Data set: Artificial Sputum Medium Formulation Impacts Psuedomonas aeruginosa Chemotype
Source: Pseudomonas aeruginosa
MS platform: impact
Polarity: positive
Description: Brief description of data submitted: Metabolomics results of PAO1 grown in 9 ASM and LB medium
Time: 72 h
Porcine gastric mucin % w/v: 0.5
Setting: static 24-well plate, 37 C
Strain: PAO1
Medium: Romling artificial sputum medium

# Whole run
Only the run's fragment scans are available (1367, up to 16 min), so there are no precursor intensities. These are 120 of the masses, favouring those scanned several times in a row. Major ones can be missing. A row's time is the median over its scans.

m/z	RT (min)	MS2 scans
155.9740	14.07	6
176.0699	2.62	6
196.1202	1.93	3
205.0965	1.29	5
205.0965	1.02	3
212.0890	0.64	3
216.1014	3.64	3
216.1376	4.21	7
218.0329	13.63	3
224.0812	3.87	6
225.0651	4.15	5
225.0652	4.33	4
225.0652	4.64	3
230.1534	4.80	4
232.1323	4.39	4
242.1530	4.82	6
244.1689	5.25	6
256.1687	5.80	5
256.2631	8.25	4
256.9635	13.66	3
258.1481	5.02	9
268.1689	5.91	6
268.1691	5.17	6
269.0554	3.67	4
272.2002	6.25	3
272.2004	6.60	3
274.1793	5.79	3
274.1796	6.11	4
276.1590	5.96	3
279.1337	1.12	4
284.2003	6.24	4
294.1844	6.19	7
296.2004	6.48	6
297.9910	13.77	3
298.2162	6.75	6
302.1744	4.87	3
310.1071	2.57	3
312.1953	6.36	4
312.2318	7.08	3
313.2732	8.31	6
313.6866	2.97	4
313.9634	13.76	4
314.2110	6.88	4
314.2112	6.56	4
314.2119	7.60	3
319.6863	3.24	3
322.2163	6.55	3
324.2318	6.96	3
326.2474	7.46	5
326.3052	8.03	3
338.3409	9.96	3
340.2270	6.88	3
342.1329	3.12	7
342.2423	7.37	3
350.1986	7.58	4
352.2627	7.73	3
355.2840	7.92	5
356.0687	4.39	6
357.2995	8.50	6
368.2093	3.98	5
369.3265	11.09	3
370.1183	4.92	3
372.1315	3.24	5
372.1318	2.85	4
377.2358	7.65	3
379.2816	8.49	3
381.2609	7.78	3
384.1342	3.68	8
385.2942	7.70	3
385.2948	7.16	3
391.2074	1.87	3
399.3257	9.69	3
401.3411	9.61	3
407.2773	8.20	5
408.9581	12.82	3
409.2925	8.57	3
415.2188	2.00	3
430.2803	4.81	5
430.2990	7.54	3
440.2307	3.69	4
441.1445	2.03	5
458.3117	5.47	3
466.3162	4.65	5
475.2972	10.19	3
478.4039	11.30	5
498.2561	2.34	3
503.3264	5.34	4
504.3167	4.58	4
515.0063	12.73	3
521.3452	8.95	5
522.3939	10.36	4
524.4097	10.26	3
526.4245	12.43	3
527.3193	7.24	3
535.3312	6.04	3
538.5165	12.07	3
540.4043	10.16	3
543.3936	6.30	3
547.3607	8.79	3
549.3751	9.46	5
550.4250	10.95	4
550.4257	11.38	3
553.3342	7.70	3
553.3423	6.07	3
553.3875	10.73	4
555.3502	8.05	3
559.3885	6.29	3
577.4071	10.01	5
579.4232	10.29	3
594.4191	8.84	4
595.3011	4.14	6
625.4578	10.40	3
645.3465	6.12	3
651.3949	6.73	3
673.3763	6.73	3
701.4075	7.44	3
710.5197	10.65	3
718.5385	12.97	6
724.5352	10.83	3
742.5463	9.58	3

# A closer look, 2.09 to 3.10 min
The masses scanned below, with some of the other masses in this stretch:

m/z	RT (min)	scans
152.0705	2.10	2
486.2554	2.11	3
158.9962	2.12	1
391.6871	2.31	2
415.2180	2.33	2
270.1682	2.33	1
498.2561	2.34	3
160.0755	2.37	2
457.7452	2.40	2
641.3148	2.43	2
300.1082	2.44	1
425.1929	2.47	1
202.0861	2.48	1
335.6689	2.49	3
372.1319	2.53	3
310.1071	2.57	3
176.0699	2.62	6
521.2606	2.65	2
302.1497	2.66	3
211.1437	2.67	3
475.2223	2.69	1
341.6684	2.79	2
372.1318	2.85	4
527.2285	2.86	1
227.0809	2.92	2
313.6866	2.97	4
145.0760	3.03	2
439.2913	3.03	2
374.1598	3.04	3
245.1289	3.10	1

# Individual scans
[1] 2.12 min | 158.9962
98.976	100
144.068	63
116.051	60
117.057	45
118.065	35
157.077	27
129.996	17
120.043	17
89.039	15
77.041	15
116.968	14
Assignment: Probably not a sample metabolite as such: iron adduct ion, FeC2H7N4O+. This scan alone may not settle the call.

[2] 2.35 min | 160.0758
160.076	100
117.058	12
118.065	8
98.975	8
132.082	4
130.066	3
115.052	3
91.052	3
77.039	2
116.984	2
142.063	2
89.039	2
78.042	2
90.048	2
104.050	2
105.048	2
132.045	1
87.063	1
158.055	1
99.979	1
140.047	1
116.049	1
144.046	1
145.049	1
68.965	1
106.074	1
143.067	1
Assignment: The ion is C10H10NO+. This scan alone may not settle the call.

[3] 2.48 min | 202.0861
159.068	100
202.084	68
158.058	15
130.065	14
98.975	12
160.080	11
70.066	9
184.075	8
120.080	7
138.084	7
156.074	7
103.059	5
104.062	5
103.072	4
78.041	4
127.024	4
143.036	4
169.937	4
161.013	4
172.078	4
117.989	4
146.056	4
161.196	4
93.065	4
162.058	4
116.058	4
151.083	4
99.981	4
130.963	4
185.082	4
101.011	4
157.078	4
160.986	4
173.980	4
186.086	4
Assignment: Likely formula C12H11NO2 ([M+H]+, ion C12H12NO2+).
Annotated peaks:
  202.084: C12H12NO2+ (precursor)
  184.075: C12H10NO+ (H2O lost)
  159.068: C10H9NO+•
  130.065: C9H8N+ (C3H4O2 lost)
  120.080: C8H10N+ (C4H2O2 lost)
  70.066: C4H8N+ (C8H4O2 lost)

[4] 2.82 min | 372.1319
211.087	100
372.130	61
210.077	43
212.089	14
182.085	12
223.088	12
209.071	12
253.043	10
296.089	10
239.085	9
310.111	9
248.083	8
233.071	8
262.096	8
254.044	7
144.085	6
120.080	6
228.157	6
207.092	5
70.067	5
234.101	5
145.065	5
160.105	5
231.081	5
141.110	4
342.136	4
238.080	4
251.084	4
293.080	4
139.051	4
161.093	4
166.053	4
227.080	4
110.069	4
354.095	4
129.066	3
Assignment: [M+H]+ of C20H16F3N3O; best candidate, uncertain: O=C(Nc1cccc(C(F)(F)F)c1)c1ccccc1NCc1ccncc1. This scan alone may not settle the call.
Chance of each structure for C20H16F3N3O [M+H]+:
  O=C(Nc1cccc(C(F)(F)F)c1)c1ccccc1NCc1ccncc1 64%
  other 36%
Annotated peaks:
  372.130: C20H17F3N3O+ (precursor)
  296.089: C18H12F2NO+ (C2H5FN2 lost)
  262.096: C16H12N3O+ (C4H5F3 lost)
  248.083: C15H10N3O+ (C5H7F3 lost)
  234.101: C15H12N3+ (C5H5F3O lost)
  233.071: C15H9N2O+ (C5H8F3N lost)
  231.081: C17H11O+ (C3H6F3N3 lost)
  211.087: C13H11N2O+ (C7H6F3N lost)
  209.071: C13H9N2O+ (C7H8F3N lost)
  182.085: C9H11FN2O+•
  145.065: C10H9O+
  120.080: C8H10N+

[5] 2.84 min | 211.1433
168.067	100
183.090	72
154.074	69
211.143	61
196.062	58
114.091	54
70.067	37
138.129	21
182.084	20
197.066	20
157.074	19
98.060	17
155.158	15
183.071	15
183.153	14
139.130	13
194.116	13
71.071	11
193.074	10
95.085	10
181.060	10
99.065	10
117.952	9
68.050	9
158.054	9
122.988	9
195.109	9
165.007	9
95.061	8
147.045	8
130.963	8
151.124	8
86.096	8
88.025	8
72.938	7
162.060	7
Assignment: The ion is C11H19N2O2+.

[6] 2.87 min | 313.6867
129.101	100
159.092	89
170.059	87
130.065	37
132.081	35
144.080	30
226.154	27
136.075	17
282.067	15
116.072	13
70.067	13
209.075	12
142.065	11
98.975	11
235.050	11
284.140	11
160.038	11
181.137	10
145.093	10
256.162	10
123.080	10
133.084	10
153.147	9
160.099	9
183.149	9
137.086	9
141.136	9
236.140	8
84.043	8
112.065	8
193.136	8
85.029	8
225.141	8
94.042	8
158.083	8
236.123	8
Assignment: Low-mass fragments fit 85.029 C4H5O2+. No formula scored well. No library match.

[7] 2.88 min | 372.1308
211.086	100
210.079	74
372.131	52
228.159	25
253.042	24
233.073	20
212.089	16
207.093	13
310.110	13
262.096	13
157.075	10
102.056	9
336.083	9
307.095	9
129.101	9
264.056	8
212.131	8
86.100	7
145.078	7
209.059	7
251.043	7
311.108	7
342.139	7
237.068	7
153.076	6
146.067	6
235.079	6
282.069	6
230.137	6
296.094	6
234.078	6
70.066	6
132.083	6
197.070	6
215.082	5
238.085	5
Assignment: Likely O=C(Nc1cccc(C(F)(F)F)c1)c1ccccc1NCc1ccncc1 (C20H16F3N3O, [M+H]+).
Chance of each structure for C20H16F3N3O [M+H]+:
  O=C(Nc1cccc(C(F)(F)F)c1)c1ccccc1NCc1ccncc1 70%
  other 30%
Annotated peaks:
  372.131: C20H17F3N3O+ (precursor)
  264.056: C15H7FN3O+ (C5H10F2 lost)
  251.043: C12H6F3N2O+ (C8H11N lost)
  238.085: C13H11F3N+ (C7H6N2O lost)
  211.086: C13H11N2O+ from *C(=O)c1ccccc1NCc1ccncc1
  210.079: C13H10N2O+•
  197.070: C12H9N2O+ (C8H8F3N lost)
  157.075: C10H9N2+
  129.101: C6H13N2O+
  70.066: C4H8N+

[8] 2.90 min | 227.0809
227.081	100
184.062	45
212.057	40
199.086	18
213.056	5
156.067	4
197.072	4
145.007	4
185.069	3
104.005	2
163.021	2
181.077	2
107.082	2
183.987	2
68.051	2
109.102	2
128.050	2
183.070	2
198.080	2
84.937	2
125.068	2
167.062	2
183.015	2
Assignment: Likely formula C13H10N2O2 ([M+H]+, ion C13H11N2O2+). This scan alone may not settle the call.
Annotated peaks:
  227.081: C13H11N2O2+ (precursor)
  212.057: C12H8N2O2+•
  199.086: C12H11N2O+ (CO lost)
  184.062: C11H8N2O+•

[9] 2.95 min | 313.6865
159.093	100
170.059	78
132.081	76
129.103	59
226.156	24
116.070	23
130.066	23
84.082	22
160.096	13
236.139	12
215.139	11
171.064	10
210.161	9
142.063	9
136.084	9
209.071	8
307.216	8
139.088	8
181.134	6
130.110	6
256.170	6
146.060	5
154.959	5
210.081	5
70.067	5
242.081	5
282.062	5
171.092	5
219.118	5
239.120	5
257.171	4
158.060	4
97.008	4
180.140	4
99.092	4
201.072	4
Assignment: No formula scored well. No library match.

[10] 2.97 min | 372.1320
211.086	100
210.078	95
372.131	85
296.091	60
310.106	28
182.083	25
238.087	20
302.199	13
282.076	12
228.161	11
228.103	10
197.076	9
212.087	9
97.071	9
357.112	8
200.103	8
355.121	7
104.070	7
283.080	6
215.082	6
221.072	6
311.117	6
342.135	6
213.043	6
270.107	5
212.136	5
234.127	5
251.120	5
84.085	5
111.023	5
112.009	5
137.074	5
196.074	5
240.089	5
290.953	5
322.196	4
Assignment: [M+H]+ of C20H16F3N3O; best candidate, uncertain: O=C(Nc1cccc(C(F)(F)F)c1)c1ccccc1NCc1ccncc1. This scan alone may not settle the call.
Chance of each structure for C20H16F3N3O [M+H]+:
  O=C(Nc1cccc(C(F)(F)F)c1)c1ccccc1NCc1ccncc1 63%
  other 37%
Annotated peaks:
  372.131: C20H17F3N3O+ (precursor)
  270.107: C17H14F2N+ (C3H3FN2O lost)
  234.127: C17H16N+ (C3HF3N2O lost)
  211.086: C13H11N2O+ (C7H6F3N lost)
  210.078: C13H10N2O+•
  182.083: C12H10N2+•

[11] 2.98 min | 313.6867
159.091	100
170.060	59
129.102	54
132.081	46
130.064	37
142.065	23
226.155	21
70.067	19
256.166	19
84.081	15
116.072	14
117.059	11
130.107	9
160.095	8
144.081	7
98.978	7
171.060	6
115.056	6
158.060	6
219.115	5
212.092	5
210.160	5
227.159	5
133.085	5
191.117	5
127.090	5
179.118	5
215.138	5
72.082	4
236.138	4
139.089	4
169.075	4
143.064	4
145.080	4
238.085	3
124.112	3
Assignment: Low-mass fragments fit 84.081 C5H10N+. Possible markers: 84.081 (lysine or pipecolate immonium). No formula scored well. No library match.

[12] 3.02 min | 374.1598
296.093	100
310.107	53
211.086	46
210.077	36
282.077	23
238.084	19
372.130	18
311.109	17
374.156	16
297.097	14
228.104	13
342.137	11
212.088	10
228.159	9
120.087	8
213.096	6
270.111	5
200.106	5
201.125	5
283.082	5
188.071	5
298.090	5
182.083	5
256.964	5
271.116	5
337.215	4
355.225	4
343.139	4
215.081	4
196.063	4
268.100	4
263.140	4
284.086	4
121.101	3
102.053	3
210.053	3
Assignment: Best ion formula, uncertain: C20H24NO6+.

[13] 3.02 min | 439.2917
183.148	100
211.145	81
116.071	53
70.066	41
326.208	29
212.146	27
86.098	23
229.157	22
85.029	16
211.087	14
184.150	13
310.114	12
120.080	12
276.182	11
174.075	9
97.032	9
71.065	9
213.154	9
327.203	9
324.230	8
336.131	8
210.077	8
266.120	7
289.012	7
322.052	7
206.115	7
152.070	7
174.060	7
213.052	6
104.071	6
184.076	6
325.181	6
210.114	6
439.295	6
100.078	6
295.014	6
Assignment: Best ion formula, uncertain: C22H39N4O5+. This scan alone may not settle the call.
Annotated peaks:
  439.295: C22H39N4O5+ (precursor)
  327.203: C15H27N4O4+ (C7H12O lost)
  326.208: C16H28N3O4+ (C6H11NO lost)
  276.182: C13H26NO5+ (C9H13N3 lost)
  211.145: C11H19N2O2+
  211.087: C13H11N2O+
  210.077: C10H12NO4+
  184.076: C12H10NO+
  174.075: C7H12NO4+
  152.070: C8H10NO2+
  120.080: C8H10N+
  116.071: C5H10NO2+
  85.029: C4H5O2+
  70.066: C4H8N+

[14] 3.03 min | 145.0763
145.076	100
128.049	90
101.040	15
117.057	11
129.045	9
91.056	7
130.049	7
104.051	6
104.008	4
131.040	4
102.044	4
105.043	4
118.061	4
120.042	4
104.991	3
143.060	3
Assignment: Likely formula C9H8N2 ([M+H]+, ion C9H9N2+). This scan alone may not settle the call.
Chance of each structure for C9H8N2 [M+H]+:
  2-aminoquinoline, Nc1ccc2ccccc2n1 12%
  isoquinolin-1-amine, Nc1nccc2ccccc12 5%
  other 83%
Annotated peaks:
  145.076: C9H9N2+ (precursor)
  129.045: C8H5N2+ (CH4 lost)
  128.049: C9H6N+ (NH3 lost)
  117.057: C8H7N+•

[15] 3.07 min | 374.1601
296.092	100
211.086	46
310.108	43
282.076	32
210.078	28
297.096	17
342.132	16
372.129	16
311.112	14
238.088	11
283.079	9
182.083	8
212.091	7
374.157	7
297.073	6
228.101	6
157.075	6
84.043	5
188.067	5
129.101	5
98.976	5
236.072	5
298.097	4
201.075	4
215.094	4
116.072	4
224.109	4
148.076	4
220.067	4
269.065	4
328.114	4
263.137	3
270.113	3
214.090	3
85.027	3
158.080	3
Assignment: Best ion formula, uncertain: C20H24NO6+.

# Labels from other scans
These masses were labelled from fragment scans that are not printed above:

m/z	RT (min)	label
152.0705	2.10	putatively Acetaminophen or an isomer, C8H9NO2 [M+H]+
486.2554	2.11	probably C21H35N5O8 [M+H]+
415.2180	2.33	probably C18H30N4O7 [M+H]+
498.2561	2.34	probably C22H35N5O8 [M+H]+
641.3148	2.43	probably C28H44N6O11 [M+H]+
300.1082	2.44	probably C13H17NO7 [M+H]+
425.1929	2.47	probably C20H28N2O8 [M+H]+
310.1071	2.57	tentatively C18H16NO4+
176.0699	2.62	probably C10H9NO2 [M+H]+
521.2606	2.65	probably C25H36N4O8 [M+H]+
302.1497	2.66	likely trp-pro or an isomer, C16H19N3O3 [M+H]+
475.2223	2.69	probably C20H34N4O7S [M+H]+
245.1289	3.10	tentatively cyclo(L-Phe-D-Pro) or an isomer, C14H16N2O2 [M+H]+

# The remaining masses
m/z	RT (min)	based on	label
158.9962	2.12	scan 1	probably an iron adduct ion
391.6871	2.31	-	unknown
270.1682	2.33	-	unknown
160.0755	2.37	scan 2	probably C10H10NO+
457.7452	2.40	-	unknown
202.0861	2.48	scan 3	probably C12H11NO2 [M+H]+
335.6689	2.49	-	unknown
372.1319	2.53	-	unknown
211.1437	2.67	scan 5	probably C11H19N2O2+
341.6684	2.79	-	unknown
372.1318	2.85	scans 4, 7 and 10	likely O=C(Nc1cccc(C(F)(F)F)c1)c1ccccc1NCc1ccncc1, C20H16F3N3O [M+H]+
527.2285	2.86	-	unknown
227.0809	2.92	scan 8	probably C13H10N2O2 [M+H]+
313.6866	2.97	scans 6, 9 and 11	unknown
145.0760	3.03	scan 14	probably C9H8N2 [M+H]+
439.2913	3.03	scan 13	tentatively C22H39N4O5+
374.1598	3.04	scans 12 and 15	tentatively C20H24NO6+